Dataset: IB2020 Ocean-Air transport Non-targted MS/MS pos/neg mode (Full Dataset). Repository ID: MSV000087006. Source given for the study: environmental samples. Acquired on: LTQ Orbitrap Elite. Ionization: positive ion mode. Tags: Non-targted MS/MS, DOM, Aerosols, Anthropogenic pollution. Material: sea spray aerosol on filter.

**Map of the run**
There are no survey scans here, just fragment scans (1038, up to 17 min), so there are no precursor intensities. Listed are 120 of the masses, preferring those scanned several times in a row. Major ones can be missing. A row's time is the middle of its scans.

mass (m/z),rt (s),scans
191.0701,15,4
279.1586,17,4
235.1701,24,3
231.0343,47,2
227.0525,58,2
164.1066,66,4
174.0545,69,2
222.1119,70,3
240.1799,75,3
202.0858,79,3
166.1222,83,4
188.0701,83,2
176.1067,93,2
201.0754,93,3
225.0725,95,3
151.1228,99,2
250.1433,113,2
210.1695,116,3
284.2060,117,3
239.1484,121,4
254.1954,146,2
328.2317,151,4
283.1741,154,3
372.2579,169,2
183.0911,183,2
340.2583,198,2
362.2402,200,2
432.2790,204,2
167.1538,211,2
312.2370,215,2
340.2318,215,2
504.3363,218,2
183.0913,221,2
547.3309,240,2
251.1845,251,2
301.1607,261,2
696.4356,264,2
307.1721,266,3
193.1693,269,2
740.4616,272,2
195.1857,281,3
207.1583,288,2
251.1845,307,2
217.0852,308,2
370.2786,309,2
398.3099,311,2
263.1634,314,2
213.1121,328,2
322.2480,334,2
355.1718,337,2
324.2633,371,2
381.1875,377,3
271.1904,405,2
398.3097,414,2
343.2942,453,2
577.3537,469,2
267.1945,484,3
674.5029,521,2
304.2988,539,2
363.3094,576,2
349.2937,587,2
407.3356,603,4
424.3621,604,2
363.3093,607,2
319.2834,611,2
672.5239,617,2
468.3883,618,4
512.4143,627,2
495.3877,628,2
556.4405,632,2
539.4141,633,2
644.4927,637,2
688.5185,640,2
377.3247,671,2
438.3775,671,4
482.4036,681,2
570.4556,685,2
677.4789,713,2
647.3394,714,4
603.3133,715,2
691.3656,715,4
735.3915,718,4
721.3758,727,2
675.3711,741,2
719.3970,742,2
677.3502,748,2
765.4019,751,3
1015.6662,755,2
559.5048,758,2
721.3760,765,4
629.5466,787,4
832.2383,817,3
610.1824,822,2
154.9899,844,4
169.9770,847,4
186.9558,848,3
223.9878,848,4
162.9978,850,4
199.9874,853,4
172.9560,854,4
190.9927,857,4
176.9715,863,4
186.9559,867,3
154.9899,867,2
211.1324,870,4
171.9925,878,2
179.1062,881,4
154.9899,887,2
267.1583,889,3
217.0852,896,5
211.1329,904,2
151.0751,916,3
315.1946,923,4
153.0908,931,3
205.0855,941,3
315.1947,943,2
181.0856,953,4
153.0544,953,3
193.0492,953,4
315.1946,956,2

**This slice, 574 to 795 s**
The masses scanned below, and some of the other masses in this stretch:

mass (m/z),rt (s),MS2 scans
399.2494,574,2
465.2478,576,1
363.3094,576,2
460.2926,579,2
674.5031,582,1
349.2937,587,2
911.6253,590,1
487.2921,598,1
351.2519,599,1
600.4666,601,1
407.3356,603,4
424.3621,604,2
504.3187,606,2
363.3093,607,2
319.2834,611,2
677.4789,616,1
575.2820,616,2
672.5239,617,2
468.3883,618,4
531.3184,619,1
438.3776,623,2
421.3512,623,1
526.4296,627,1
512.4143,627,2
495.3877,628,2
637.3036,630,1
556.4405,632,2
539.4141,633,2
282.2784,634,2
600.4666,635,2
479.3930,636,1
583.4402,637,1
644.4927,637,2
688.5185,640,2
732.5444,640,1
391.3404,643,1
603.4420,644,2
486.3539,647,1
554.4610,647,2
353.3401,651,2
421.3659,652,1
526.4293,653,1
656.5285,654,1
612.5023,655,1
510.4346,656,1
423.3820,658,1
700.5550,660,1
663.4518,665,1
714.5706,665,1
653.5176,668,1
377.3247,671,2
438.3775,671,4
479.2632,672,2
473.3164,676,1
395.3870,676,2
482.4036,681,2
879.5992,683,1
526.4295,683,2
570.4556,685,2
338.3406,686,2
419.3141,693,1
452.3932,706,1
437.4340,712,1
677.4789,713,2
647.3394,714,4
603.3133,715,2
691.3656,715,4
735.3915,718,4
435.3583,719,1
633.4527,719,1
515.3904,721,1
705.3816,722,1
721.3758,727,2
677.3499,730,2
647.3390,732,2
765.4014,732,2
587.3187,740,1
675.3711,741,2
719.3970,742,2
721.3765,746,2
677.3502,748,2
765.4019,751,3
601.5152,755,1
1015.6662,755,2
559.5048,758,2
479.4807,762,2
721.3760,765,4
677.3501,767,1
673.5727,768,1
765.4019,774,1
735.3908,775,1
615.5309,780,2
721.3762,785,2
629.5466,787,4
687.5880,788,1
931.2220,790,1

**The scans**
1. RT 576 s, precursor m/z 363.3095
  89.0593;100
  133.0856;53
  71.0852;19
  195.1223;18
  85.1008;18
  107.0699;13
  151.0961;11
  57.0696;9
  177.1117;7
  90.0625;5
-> Tentatively 3,6,9,12-Tetraoxatetracosan-1-ol, CCCCCCCCCCCCOCCOCCOCCOCCO or a related isomer (C20H42O5, [M+H]+). Estimated probability 0.66. Class: Organooxygen compounds.
Annotated peaks: 57.0696: C4H9+; 71.0852: C5H11+; 85.1008: C6H13+; 107.0699: C4H11O3+; 151.0961: C6H15O4+; 195.1223: C8H19O5+

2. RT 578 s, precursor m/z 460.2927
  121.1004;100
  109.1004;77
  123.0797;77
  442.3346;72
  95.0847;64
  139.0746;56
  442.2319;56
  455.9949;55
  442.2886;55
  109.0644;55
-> Tentative composition C20H46NO8S+. This spectrum alone may not be enough to confirm it. Estimated probability 0.66.
Annotated peaks: 95.0847: C7H11+; 109.0644: C7H9O+; 109.1004: C8H13+; 121.1004: C9H13+; 123.0797: C8H11O+; 139.0746: C8H11O2+
Possible structures for C20H42O8S [M+NH4]+ (probability): CCCCCCCCCCCCOCCOCCOCCOCCOS(=O)(=O)O (34%); none of these (66%)

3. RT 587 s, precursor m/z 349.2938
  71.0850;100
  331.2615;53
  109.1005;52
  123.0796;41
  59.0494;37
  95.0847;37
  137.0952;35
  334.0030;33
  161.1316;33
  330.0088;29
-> Tentative composition C19H41O5+. Estimated probability 0.61.
Annotated peaks: 59.0494: C3H7O+; 71.0850: C5H11+; 95.0847: C7H11+; 109.1005: C8H13+; 123.0796: C8H11O+; 137.0952: C9H13O+; 161.1316: C12H17+
Possible structures for C19H40O5 [M+H]+ (probability): 2-[1,1-bis(2-methoxyethoxy)propyl]decan-1-ol, CCCCCCCCC(CO)C(CC)(OCCOC)OCCOC (13%); none of these (87%)

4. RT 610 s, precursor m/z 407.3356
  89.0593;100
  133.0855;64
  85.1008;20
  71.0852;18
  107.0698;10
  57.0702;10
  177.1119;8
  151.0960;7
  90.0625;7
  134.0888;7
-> [M+H]+ of Laureth-5 (C22H46O6); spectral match. CCCCCCCCCCCCOCCOCCOCCOCCOCCO Branching and double-bond position are not determined by this spectrum.
Annotated peaks: 57.0702: C4H9+; 71.0852: C5H11+; 85.1008: C6H13+; 151.0960: C6H15O4+

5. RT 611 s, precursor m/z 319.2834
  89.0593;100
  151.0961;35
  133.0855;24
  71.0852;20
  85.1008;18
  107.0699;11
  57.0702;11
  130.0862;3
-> [M+H]+ of Triethylene Glycol Monododecyl Ether (C18H38O4); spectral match. CCCCCCCCCCCCOCCOCCOCCO Chain, branch and double-bond positions are not determined.
Annotated peaks: 57.0702: C4H9+; 71.0852: C5H11+; 85.1008: C6H13+; 107.0699: C4H11O3+; 151.0961: C6H15O4+

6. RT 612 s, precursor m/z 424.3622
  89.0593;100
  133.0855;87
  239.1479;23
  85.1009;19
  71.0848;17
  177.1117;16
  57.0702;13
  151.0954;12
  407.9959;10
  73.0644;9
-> Comes out with scan 4, and the two masses fit one molecule, C22H46O6, as [M+H]+ there and [M+NH4]+ here. Likely Laureth-5, CCCCCCCCCCCCOCCOCCOCCOCCOCCO or a close isomer (C22H46O6, [M+NH4]+). Estimated probability 0.74.
Annotated peaks: 57.0702: C4H9+; 71.0848: C5H11+; 73.0644: C4H9O+; 85.1009: C6H13+; 151.0954: C6H15O4+; 239.1479: C10H23O6+
Possible structures for C22H46O6 [M+NH4]+ (probability): Laureth-5, CCCCCCCCCCCCOCCOCCOCCOCCOCCO (47%); CCCCCCCCCCC(C)OCCOCCOCCOCCOCCO (17%); CCCCCCCCCC(CC)OCCOCCOCCOCCOCCO (9%); CCCCCCCC(CCCC)OCCOCCOCCOCCOCCO (4%); none of these (23%)

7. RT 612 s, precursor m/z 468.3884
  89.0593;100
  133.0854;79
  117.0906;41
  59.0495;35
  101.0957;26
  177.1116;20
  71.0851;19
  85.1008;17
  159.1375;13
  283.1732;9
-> Tentatively Hexaethylene glycol monododecyl ether, CCCCCCCCCCCCOCCOCCOCCOCCOCCOCCO or a related isomer (C24H50O7, [M+NH4]+). Estimated probability 0.51. Class: Organooxygen compounds.
Annotated peaks: 59.0495: C3H7O+; 71.0851: C5H11+; 85.1008: C6H13+; 101.0957: C6H13O+; 117.0906: C6H13O2+; 159.1375: C9H19O2+; 283.1732: C12H27O7+
Possible structures for C24H50O7 [M+NH4]+ (probability): Hexaethylene glycol monododecyl ether, CCCCCCCCCCCCOCCOCCOCCOCCOCCOCCO (27%); CCCCCCCCCCC(C)OCCOCCOCCOCCOCCOCCO (in silico) (3%); none of these (70%)

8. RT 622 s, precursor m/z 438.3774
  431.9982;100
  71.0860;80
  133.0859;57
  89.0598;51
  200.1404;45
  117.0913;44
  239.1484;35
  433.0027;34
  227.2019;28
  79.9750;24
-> Tentative composition C23H52NO6+.

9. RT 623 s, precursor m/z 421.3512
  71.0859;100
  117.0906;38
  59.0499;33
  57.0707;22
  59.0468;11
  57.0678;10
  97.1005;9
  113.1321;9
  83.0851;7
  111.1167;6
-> C23H49O6+; most likely C23H48O6 as [M+H]+. No structure assigned. Estimated probability 0.97. Class: Organooxygen compounds.
Annotated peaks: 59.0499: C3H7O+; 71.0859: C5H11+; 83.0851: C6H11+; 97.1005: C7H13+; 111.1167: C8H15+; 113.1321: C8H17+; 117.0906: C6H13O2+
Possible structures for C23H48O6 [M+H]+ (probability): CCCCCCCCOCC(C)OCC(C)OCC(C)OCC(C)OCC(C)O (in silico) (6%); CCCCCCCCOC(C)COC(C)COC(C)COC(C)COC(C)CO (5%); CCCCC(CC)COCC(C)OCC(C)OCC(C)OCC(C)OCC(C)O (in silico) (4%); none of these (85%)

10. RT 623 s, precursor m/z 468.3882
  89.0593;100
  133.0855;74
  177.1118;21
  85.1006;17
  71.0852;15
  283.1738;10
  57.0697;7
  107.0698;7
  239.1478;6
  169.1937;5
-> Tentatively Hexaethylene glycol monododecyl ether, CCCCCCCCCCCCOCCOCCOCCOCCOCCOCCO or a related isomer (C24H50O7, [M+NH4]+). Estimated probability 0.56. Class: Organooxygen compounds.
Annotated peaks: 57.0697: C4H9+; 71.0852: C5H11+; 85.1006: C6H13+; 107.0698: C4H11O3+; 169.1937: C12H25+; 239.1478: C10H23O6+; 283.1738: C12H27O7+

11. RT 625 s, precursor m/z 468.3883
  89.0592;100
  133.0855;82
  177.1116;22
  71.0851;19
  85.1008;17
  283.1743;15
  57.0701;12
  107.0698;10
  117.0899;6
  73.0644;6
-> Tentatively Hexaethylene glycol monododecyl ether, CCCCCCCCCCCCOCCOCCOCCOCCOCCOCCO or a related isomer (C24H50O7, [M+NH4]+). Estimated probability 0.56.
Annotated peaks: 57.0701: C4H9+; 71.0851: C5H11+; 73.0644: C4H9O+; 85.1008: C6H13+; 107.0698: C4H11O3+; 117.0899: C6H13O2+; 283.1743: C12H27O7+

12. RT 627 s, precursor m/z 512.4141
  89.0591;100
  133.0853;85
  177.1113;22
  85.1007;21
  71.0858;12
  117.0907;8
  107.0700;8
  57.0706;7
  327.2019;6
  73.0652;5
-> Tentatively Dodecylheptaglycol, CCCCCCCCCCCCOCCOCCOCCOCCOCCOCCOCCO or a related isomer (C26H54O8, [M+NH4]+). Estimated probability 0.67. Class: Organooxygen compounds.
Annotated peaks: 57.0706: C4H9+; 71.0858: C5H11+; 73.0652: C4H9O+; 85.1007: C6H13+; 89.0591: C4H9O2+; 107.0700: C4H11O3+; 117.0907: C6H13O2+; 133.0853: C6H13O3+; 177.1113: C8H17O4+

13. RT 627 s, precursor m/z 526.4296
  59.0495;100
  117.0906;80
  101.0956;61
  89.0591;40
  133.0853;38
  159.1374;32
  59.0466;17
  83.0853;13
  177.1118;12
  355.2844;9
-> C27H60NO8+; most likely C27H56O8 as [M+NH4]+. No structure assigned. Estimated probability 0.95. Class: Organooxygen compounds.
Annotated peaks: 59.0495: C3H7O+; 83.0853: C6H11+; 101.0956: C6H13O+; 117.0906: C6H13O2+; 159.1374: C9H19O2+

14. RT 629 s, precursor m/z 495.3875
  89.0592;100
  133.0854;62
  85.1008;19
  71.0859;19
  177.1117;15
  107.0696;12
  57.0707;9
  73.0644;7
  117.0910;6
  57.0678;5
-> Comes out with scan 12, and the two masses fit one molecule, C26H54O8, as [M+NH4]+ there and [M+H]+ here. The ion is then C26H55O8+.
Annotated peaks: 71.0859: C5H11+; 73.0644: C4H9O+; 85.1008: C6H13+; 89.0592: C4H9O2+; 107.0696: C4H11O3+; 117.0910: C6H13O2+; 133.0854: C6H13O3+; 177.1117: C8H17O4+

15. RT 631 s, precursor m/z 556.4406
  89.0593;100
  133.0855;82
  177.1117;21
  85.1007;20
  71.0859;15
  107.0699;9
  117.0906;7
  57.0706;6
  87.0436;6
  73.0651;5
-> Tentatively Octaethylene glycol monododecyl ether, CCCCCCCCCCCCOCCOCCOCCOCCOCCOCCOCCOCCO or a related isomer (C28H58O9, [M+NH4]+). Estimated probability 0.56. Class: Organooxygen compounds.
Annotated peaks: 57.0706: C4H9+; 71.0859: C5H11+; 73.0651: C4H9O+; 85.1007: C6H13+; 87.0436: C4H7O2+; 89.0593: C4H9O2+; 107.0699: C4H11O3+; 117.0906: C6H13O2+; 133.0855: C6H13O3+; 177.1117: C8H17O4+

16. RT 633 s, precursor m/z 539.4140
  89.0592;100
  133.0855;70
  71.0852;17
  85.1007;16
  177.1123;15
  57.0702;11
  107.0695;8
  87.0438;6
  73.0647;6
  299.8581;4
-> Comes out with scan 15, and together they fit one molecule, C28H58O9, as [M+NH4]+ there and [M+H]+ here. Tentatively Octaethylene glycol monododecyl ether, CCCCCCCCCCCCOCCOCCOCCOCCOCCOCCOCCOCCO or a related isomer (C28H58O9, [M+H]+). Estimated probability 0.69. Class: Organooxygen compounds.
Annotated peaks: 57.0702: C4H9+; 71.0852: C5H11+; 73.0647: C4H9O+; 85.1007: C6H13+; 87.0438: C4H7O2+; 89.0592: C4H9O2+; 107.0695: C4H11O3+; 133.0855: C6H13O3+; 177.1123: C8H17O4+

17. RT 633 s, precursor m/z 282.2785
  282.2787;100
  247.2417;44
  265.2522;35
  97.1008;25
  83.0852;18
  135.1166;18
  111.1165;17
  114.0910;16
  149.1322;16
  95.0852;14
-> Tentatively the lipid FA 18:1 amide (C18H35NO, [M+H]+). Estimated probability 0.51.
Annotated peaks: 83.0852: C6H11+; 95.0852: C7H11+; 97.1008: C7H13+; 111.1165: C8H15+; 114.0910: C6H12NO+; 135.1166: C10H15+; 149.1322: C11H17+; 247.2417: C18H31+; 265.2522: C18H33O+; 282.2787: C18H36NO+ precursor

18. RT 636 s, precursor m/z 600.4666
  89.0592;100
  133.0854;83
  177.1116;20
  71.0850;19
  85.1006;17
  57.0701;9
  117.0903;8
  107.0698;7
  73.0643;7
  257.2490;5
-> [M+NH4]+ of Polidocanol (C30H62O10); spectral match. C(COCCOCCO)OCCOCCOCCOCCOCCOCCOCCCCCCCCCCCC Chain isomers are possible.
Annotated peaks: 57.0701: C4H9+; 71.0850: C5H11+; 73.0643: C4H9O+; 85.1006: C6H13+; 89.0592: C4H9O2+; 107.0698: C4H11O3+; 117.0903: C6H13O2+; 133.0854: C6H13O3+; 177.1116: C8H17O4+

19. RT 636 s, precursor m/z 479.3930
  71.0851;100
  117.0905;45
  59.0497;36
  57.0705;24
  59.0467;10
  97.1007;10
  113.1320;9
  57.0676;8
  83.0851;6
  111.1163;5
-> Ion formula C26H55O7+; adduct and structure open. Estimated probability 0.98. Class: Organooxygen compounds.
Annotated peaks: 57.0705: C4H9+; 59.0497: C3H7O+; 71.0851: C5H11+; 83.0851: C6H11+; 97.1007: C7H13+; 111.1163: C8H15+; 113.1320: C8H17+; 117.0905: C6H13O2+

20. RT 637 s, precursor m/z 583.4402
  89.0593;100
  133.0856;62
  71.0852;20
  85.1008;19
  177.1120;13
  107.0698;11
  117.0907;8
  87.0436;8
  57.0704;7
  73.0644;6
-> Elutes with scan 18, and together they fit one molecule, C30H62O10, as [M+NH4]+ there and [M+H]+ here. Likely Polidocanol, CCCCCCCCCCCCOCCOCCOCCOCCOCCOCCOCCOCCOCCO or a close isomer (C30H62O10, [M+H]+). Estimated probability 0.85. Class: Organooxygen compounds.
Annotated peaks: 57.0704: C4H9+; 71.0852: C5H11+; 73.0644: C4H9O+; 85.1008: C6H13+; 87.0436: C4H7O2+; 89.0593: C4H9O2+; 107.0698: C4H11O3+; 117.0907: C6H13O2+; 133.0856: C6H13O3+; 177.1120: C8H17O4+

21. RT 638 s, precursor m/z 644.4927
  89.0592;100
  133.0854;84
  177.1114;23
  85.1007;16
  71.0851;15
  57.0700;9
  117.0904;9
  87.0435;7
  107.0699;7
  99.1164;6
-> Tentatively CCCCCCCCCCCCOCCOCCOCCOCCOCCOCCOCCOCCOCCOCCO or a related isomer (C32H66O11, [M+NH4]+). Estimated probability 0.53. Class: Organooxygen compounds.
Annotated peaks: 57.0700: C4H9+; 71.0851: C5H11+; 85.1007: C6H13+; 87.0435: C4H7O2+; 89.0592: C4H9O2+; 99.1164: C7H15+; 107.0699: C4H11O3+; 117.0904: C6H13O2+; 133.0854: C6H13O3+; 177.1114: C8H17O4+

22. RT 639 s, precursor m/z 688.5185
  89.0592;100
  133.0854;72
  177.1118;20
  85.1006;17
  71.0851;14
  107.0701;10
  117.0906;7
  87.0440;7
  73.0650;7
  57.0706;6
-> Tentatively CCCCCCCCCCCCOCCOCCOCCOCCOCCOCCOCCOCCOCCOCCOCCO or a related isomer (C34H70O12, [M+NH4]+). Estimated probability 0.55. Class: Organooxygen compounds.
Annotated peaks: 57.0706: C4H9+; 71.0851: C5H11+; 73.0650: C4H9O+; 85.1006: C6H13+; 87.0440: C4H7O2+; 89.0592: C4H9O2+; 107.0701: C4H11O3+; 117.0906: C6H13O2+; 133.0854: C6H13O3+; 177.1118: C8H17O4+

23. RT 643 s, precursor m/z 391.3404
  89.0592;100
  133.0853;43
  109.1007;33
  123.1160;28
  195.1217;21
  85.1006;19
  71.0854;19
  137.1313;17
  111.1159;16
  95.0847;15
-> C22H47O5+; most likely C22H46O5 as [M+H]+. No structure assigned. Estimated probability 0.90.
Annotated peaks: 71.0854: C5H11+; 85.1006: C6H13+; 95.0847: C7H11+; 109.1007: C8H13+; 111.1159: C8H15+; 123.1160: C9H15+; 137.1313: C10H17+; 195.1217: C8H19O5+
Possible structures for C22H46O5 [M+H]+ (probability): 2-[2-[2-(2-tetradecoxyethoxy)ethoxy]ethoxy]ethanol, CCCCCCCCCCCCCCOCCOCCOCCOCCO (43%); none of these (57%)

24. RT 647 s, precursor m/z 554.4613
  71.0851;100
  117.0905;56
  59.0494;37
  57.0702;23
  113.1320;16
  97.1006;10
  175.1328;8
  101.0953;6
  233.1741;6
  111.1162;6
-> C29H64NO8+; most likely C29H60O8 as [M+NH4]+. No structure assigned. Estimated probability 0.97. Class: Organooxygen compounds.
Annotated peaks: 57.0702: C4H9+; 59.0494: C3H7O+; 71.0851: C5H11+; 97.1006: C7H13+; 101.0953: C6H13O+; 111.1162: C8H15+; 113.1320: C8H17+; 117.0905: C6H13O2+; 175.1328: C9H19O3+; 233.1741: C12H25O4+
Possible structures for C29H60O8 [M+NH4]+ (probability): CCCCCCCCOCC(C)OCC(C)OCC(C)OCC(C)OCC(C)OCC(C)OCC(C)O (in silico) (14%); CCCCC(CC)COCC(C)OCC(C)OCC(C)OCC(C)OCC(C)OCC(C)OCC(C)O (in silico) (6%); none of these (80%)

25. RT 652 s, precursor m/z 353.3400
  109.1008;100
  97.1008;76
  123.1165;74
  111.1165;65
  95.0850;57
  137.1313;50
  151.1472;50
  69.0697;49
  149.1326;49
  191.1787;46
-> C23H45O2+; most likely C23H44O2 as [M+H]+. No structure assigned. Estimated probability 0.85.
Annotated peaks: 69.0697: C5H9+; 95.0850: C7H11+; 97.1008: C7H13+; 109.1008: C8H13+; 111.1165: C8H15+; 123.1165: C9H15+; 137.1313: C10H17+; 149.1326: C11H17+; 151.1472: C11H19+; 191.1787: C14H23+

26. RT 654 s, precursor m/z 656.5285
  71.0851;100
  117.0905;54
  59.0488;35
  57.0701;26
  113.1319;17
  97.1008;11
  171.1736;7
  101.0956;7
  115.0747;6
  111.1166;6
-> C34H74NO10+; most likely C34H70O10 as [M+NH4]+. No structure assigned. Estimated probability 0.93. Class: Organooxygen compounds.
Annotated peaks: 57.0701: C4H9+; 59.0488: C3H7O+; 71.0851: C5H11+; 97.1008: C7H13+; 101.0956: C6H13O+; 111.1166: C8H15+; 113.1319: C8H17+; 115.0747: C6H11O2+; 117.0905: C6H13O2+; 171.1736: C11H23O+

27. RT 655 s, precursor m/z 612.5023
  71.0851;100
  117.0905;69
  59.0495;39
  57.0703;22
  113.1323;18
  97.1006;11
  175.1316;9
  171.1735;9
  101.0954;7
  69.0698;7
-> C32H70NO9+; most likely C32H66O9 as [M+NH4]+. No structure assigned. Estimated probability 0.96.
Annotated peaks: 57.0703: C4H9+; 59.0495: C3H7O+; 69.0698: C5H9+; 71.0851: C5H11+; 97.1006: C7H13+; 101.0954: C6H13O+; 113.1323: C8H17+; 117.0905: C6H13O2+; 171.1735: C11H23O+; 175.1316: C9H19O3+
Possible structures for C32H66O9 [M+NH4]+ (probability): CCCCCCCCOCC(C)OCC(C)OCC(C)OCC(C)OCC(C)OCC(C)OCC(C)OCC(C)O (in silico) (11%); CCCCC(CC)COCC(C)OCC(C)OCC(C)OCC(C)OCC(C)OCC(C)OCC(C)OCC(C)O (in silico) (5%); none of these (84%)

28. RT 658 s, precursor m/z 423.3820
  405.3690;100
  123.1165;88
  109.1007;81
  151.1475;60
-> C27H51O3+; most likely C27H50O3 as [M+H]+. No structure assigned. Estimated probability 0.70.
Annotated peaks: 109.1007: C8H13+; 123.1165: C9H15+; 151.1475: C11H19+

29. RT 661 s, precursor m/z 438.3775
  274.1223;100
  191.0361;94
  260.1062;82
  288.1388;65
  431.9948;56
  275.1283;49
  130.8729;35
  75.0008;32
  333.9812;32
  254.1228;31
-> Tentative composition C23H52NO6+. This scan alone may not settle the call.

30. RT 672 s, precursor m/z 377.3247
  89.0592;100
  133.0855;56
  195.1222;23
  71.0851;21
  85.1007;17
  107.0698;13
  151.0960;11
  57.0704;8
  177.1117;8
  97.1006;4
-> Tentatively 2-[2-[2-(2-tridecoxyethoxy)ethoxy]ethoxy]ethanol, CCCCCCCCCCCCCOCCOCCOCCOCCO or a related isomer (C21H44O5, [M+H]+). Estimated probability 0.57.
Annotated peaks: 57.0704: C4H9+; 71.0851: C5H11+; 85.1007: C6H13+; 107.0698: C4H11O3+; 151.0960: C6H15O4+; 195.1222: C8H19O5+

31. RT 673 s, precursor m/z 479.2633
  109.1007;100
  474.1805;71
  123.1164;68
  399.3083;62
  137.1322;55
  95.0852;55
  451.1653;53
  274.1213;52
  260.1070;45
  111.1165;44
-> Tentative composition C21H44NaO8S+. This spectrum alone may not be enough to confirm it. Estimated probability 0.53.
Annotated peaks: 95.0852: C7H11+; 109.1007: C8H13+; 111.1165: C8H15+; 123.1164: C9H15+; 137.1322: C10H17+
Possible structures for C21H44O8S [M+Na]+ (probability): CCCCCCCCCCCCCOCCOCCOCCOCCOS(=O)(=O)O (34%); none of these (66%)

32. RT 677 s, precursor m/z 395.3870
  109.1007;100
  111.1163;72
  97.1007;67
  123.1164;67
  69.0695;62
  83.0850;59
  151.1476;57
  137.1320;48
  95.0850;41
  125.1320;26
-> C26H51O2+; most likely C26H50O2 as [M+H]+. No structure assigned. Estimated probability 0.80.
Annotated peaks: 69.0695: C5H9+; 83.0850: C6H11+; 95.0850: C7H11+; 97.1007: C7H13+; 109.1007: C8H13+; 111.1163: C8H15+; 123.1164: C9H15+; 125.1320: C9H17+; 137.1320: C10H17+; 151.1476: C11H19+

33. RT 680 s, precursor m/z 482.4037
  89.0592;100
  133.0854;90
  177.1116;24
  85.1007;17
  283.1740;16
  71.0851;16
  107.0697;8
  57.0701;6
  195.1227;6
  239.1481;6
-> C25H56NO7+; most likely C25H52O7 as [M+NH4]+. No structure assigned. Estimated probability 0.97. Class: Organooxygen compounds.
Annotated peaks: 57.0701: C4H9+; 71.0851: C5H11+; 85.1007: C6H13+; 107.0697: C4H11O3+; 195.1227: C8H19O5+; 239.1481: C10H23O6+; 283.1740: C12H27O7+

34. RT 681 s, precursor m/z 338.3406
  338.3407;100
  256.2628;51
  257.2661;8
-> Likely N-cyclohexylhexadecanamide, CCCCCCCCCCCCCCCC(=O)NC1CCCCC1 or a close isomer (C22H43NO, [M+H]+). Estimated probability 0.75. Class: Fatty Acyls.
Annotated peaks: 256.2628: C16H34NO+; 338.3407: C22H44NO+ precursor

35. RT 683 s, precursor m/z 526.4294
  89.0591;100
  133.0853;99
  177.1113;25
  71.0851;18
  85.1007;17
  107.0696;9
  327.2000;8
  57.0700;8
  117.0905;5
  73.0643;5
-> Tentatively CCCCCCCCCCCCCOCCOCCOCCOCCOCCOCCOCCO or a related isomer (C27H56O8, [M+NH4]+). Estimated probability 0.68. Class: Organooxygen compounds.
Annotated peaks: 57.0700: C4H9+; 71.0851: C5H11+; 73.0643: C4H9O+; 85.1007: C6H13+; 107.0696: C4H11O3+; 117.0905: C6H13O2+; 327.2000: C14H31O8+

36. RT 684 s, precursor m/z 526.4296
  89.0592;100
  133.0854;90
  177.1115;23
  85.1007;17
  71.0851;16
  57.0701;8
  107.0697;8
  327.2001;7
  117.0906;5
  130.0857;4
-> C27H60NO8+; most likely C27H56O8 as [M+NH4]+. No structure assigned. Estimated probability 0.96. Class: Organooxygen compounds.
Annotated peaks: 57.0701: C4H9+; 71.0851: C5H11+; 85.1007: C6H13+; 107.0697: C4H11O3+; 117.0906: C6H13O2+; 327.2001: C14H31O8+
Possible structures for C27H56O8 [M+NH4]+ (probability): CCCCCCCCCCCCCOCCOCCOCCOCCOCCOCCOCCO (19%); CCCCCCCCCCCC(C)OCCOCCOCCOCCOCCOCCOCCO (in silico) (10%); none of these (71%)

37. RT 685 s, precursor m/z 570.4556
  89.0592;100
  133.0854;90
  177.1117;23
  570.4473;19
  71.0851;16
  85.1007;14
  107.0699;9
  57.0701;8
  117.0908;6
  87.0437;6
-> Tentatively CCCCCCCCCCCCCOCCOCCOCCOCCOCCOCCOCCOCCO or a related isomer (C29H60O9, [M+NH4]+). Estimated probability 0.52. Class: Organooxygen compounds.
Annotated peaks: 57.0701: C4H9+; 71.0851: C5H11+; 85.1007: C6H13+; 87.0437: C4H7O2+; 89.0592: C4H9O2+; 107.0699: C4H11O3+; 117.0908: C6H13O2+; 133.0854: C6H13O3+; 177.1117: C8H17O4+
Possible structures for C29H60O9 [M+NH4]+ (probability): CCCCCCCCCCCCCOCCOCCOCCOCCOCCOCCOCCOCCO (32%); CC(C)CCCCCCCCCCOCCOCCOCCOCCOCCOCCOCCOCCO (10%); none of these (58%)

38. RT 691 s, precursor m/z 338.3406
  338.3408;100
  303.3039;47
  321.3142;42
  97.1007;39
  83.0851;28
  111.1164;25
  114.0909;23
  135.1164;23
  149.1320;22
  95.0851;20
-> Lipid FA 22:1 amide (C22H43NO, [M+H]+), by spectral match. Double-bond position and branching are not determined. Class: fatty acid amide.
Annotated peaks: 83.0851: C6H11+; 95.0851: C7H11+; 97.1007: C7H13+; 111.1164: C8H15+; 114.0909: C6H12NO+; 135.1164: C10H15+; 149.1320: C11H17+; 303.3039: C22H39+; 321.3142: C22H41O+; 338.3408: C22H44NO+ precursor

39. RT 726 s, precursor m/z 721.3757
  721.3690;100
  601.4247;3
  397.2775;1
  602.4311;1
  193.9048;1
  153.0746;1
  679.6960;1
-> Candidate ion formulas, none certain: C42H59O6P2+, score 0.11.

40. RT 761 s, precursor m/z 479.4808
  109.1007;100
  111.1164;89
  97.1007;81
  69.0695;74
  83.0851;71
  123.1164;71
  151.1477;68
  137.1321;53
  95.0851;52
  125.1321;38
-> Tentative composition C32H63O2+. Estimated probability 0.78.
Annotated peaks: 69.0695: C5H9+; 83.0851: C6H11+; 95.0851: C7H11+; 97.1007: C7H13+; 109.1007: C8H13+; 111.1164: C8H15+; 123.1164: C9H15+; 125.1321: C9H17+; 137.1321: C10H17+; 151.1477: C11H19+

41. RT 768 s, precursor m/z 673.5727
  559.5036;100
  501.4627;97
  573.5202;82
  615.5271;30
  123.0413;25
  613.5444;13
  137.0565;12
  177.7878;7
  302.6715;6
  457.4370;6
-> Tentative composition C41H78NaO5+. This ion alone may not settle the call. Estimated probability 0.69.
Annotated peaks: 123.0413: C5H8NaO2+; 137.0565: C6H10NaO2+; 457.4370: C30H58NaO+; 501.4627: C32H62NaO2+; 559.5036: C35H68NaO3+

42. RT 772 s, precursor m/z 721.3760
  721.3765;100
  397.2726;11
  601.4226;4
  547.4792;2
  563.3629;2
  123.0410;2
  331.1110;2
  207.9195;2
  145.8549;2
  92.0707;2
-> Mass differences fit C12H20O10 to 397.2726. Fragments with one fitting formula: 92.0707 C3H10NO2+.

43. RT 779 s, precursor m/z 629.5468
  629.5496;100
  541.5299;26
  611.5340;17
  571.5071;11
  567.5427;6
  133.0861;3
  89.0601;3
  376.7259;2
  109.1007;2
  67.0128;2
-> Fragments with one fitting formula: 109.1007 C8H13+.

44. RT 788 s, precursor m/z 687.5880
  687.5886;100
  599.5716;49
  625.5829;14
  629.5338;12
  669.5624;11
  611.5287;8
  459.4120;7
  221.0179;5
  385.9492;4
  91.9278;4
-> Likely inorganic or metal-containing ion. Estimated probability 0.65.

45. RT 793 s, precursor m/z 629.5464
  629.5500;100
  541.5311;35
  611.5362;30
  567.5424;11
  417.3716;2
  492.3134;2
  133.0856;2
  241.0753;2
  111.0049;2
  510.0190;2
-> Mass differences fit H2O to 611.5362. Fragments with one fitting formula: 133.0856 C6H13O3+.

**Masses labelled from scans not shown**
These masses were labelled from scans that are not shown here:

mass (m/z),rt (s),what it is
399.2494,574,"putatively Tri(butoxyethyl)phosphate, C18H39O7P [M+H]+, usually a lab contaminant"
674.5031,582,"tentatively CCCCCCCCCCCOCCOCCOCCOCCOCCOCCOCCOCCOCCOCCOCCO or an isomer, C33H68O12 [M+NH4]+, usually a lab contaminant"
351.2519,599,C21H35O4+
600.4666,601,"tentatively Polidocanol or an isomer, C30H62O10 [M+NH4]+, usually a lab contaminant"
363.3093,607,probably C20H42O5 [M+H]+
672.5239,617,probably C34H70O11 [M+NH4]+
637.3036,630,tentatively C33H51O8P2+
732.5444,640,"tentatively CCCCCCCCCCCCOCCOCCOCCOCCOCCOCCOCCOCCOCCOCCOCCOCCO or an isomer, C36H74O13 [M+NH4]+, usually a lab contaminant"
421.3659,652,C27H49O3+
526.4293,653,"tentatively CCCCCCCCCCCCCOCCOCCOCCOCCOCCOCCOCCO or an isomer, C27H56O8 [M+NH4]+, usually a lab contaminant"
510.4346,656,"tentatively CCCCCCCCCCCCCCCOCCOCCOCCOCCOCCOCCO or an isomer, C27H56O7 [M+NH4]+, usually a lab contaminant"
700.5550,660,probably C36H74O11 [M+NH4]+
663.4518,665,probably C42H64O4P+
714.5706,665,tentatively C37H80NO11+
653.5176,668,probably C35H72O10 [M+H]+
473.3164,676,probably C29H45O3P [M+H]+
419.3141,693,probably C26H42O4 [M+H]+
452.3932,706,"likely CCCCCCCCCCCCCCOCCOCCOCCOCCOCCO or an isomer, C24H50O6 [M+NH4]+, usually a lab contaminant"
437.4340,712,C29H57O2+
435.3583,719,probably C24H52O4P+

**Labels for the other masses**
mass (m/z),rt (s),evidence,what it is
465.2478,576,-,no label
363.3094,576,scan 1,"tentatively 3,6,9,12-Tetraoxatetracosan-1-ol or an isomer, C20H42O5 [M+H]+, usually a lab contaminant"
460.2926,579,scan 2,tentatively C20H46NO8S+
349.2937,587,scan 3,tentatively C19H41O5+
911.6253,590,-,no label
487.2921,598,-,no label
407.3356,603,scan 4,"putatively Laureth-5 or an isomer, C22H46O6 [M+H]+, usually a lab contaminant"
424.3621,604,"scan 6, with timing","probably [M+NH4]+ of the molecule that gives 407.3356 (putatively Laureth-5 or an isomer), usually a lab contaminant"
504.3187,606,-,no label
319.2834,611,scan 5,"putatively Triethylene Glycol Monododecyl Ether or an isomer, C18H38O4 [M+H]+, usually a lab contaminant"
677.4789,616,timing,probably [M+Na]+ of the molecule that gives 672.5239 (C34H70O11)
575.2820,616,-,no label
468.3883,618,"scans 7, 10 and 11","tentatively Hexaethylene glycol monododecyl ether or an isomer, C24H50O7 [M+NH4]+, usually a lab contaminant"
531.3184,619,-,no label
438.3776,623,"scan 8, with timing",probably [M+NH4]+ of the molecule that gives 421.3512 (C23H48O6)
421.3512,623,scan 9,probably C23H48O6 [M+H]+
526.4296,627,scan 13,probably C27H56O8 [M+NH4]+
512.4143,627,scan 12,"tentatively Dodecylheptaglycol or an isomer, C26H54O8 [M+NH4]+, usually a lab contaminant"
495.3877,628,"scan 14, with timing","probably [M+H]+ of the molecule that gives 512.4143 (tentatively Dodecylheptaglycol or an isomer), usually a lab contaminant"
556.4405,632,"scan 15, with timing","probably [M+NH4]+ of the molecule that gives 539.4141 (tentatively Octaethylene glycol monododecyl ether or an isomer), usually a lab contaminant"
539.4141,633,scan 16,"tentatively Octaethylene glycol monododecyl ether or an isomer, C28H58O9 [M+H]+, usually a lab contaminant"
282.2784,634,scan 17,"tentatively FA 18:1 amide, C18H35NO [M+H]+, usually a lab contaminant"
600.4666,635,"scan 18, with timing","probably [M+NH4]+ of the molecule that gives 583.4402 (likely Polidocanol or an isomer), usually a lab contaminant"
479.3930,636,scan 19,C26H55O7+
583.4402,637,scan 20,"likely Polidocanol or an isomer, C30H62O10 [M+H]+, usually a lab contaminant"
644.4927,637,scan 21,"tentatively CCCCCCCCCCCCOCCOCCOCCOCCOCCOCCOCCOCCOCCOCCO or an isomer, C32H66O11 [M+NH4]+, usually a lab contaminant"
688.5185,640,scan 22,"tentatively CCCCCCCCCCCCOCCOCCOCCOCCOCCOCCOCCOCCOCCOCCOCCO or an isomer, C34H70O12 [M+NH4]+, usually a lab contaminant"
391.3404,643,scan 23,probably C22H46O5 [M+H]+
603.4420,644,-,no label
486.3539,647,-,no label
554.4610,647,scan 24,probably C29H60O8 [M+NH4]+
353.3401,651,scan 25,probably C23H44O2 [M+H]+
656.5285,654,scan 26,probably C34H70O10 [M+NH4]+
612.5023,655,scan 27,probably C32H66O9 [M+NH4]+
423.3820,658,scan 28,probably C27H50O3 [M+H]+
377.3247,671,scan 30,"tentatively 2-[2-[2-(2-tridecoxyethoxy)ethoxy]ethoxy]ethanol or an isomer, C21H44O5 [M+H]+, usually a lab contaminant"
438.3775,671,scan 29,tentatively C23H52NO6+
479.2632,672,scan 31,tentatively C21H44NaO8S+
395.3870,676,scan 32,probably C26H50O2 [M+H]+
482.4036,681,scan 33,probably C25H52O7 [M+NH4]+
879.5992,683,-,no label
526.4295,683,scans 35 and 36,"tentatively CCCCCCCCCCCCCOCCOCCOCCOCCOCCOCCOCCO or an isomer, C27H56O8 [M+NH4]+, usually a lab contaminant"
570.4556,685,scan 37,"tentatively CCCCCCCCCCCCCOCCOCCOCCOCCOCCOCCOCCOCCO or an isomer, C29H60O9 [M+NH4]+, usually a lab contaminant"
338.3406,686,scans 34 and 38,"likely N-cyclohexylhexadecanamide or an isomer, C22H43NO [M+H]+, usually a lab contaminant"
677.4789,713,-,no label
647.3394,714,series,"likely an ethoxylated polymer, in a series with steps of C2H4O"
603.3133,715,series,"likely an ethoxylated polymer, in a series with steps of C2H4O"
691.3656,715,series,"likely an ethoxylated polymer, in a series with steps of C2H4O"
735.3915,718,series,"likely an ethoxylated polymer, in a series with steps of C2H4O"
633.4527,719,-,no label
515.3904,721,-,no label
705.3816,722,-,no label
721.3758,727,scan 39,no label
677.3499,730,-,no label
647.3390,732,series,"likely an ethoxylated polymer, in a series with steps of C2H4O"
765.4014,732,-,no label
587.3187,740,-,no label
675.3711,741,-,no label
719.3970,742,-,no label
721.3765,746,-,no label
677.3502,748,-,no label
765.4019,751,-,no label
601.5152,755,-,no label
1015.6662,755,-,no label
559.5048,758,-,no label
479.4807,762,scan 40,tentatively C32H63O2+
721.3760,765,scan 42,no label
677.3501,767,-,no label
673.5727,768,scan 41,tentatively C41H78NaO5+
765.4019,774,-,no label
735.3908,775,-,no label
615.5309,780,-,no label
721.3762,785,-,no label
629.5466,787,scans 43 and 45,no label
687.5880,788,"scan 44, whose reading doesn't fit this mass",no label
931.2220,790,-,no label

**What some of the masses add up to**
- At 603 s, 2 masses probably come from one molecule, putatively Laureth-5 or an isomer (C22H46O6), usually a lab contaminant: 407.3356 [M+H]+ and 424.3621 [M+NH4]+.
- At 617 s, 2 masses probably come from one molecule, C34H70O11: 672.5239 [M+NH4]+ and 677.4789 [M+Na]+.
- At 623 s, 2 masses probably come from one molecule, C23H48O6: 421.3512 [M+H]+ and 438.3776 [M+NH4]+.
- At 627 s, 2 masses probably come from one molecule, tentatively Dodecylheptaglycol or an isomer (C26H54O8), usually a lab contaminant: 512.4143 [M+NH4]+ and 495.3877 [M+H]+.
- At 633 s, 2 masses probably come from one molecule, tentatively Octaethylene glycol monododecyl ether or an isomer (C28H58O9), usually a lab contaminant: 539.4141 [M+H]+ and 556.4405 [M+NH4]+.
- At 637 s, 2 masses probably come from one molecule, likely Polidocanol or an isomer (C30H62O10), usually a lab contaminant: 583.4402 [M+H]+ and 600.4666 [M+NH4]+.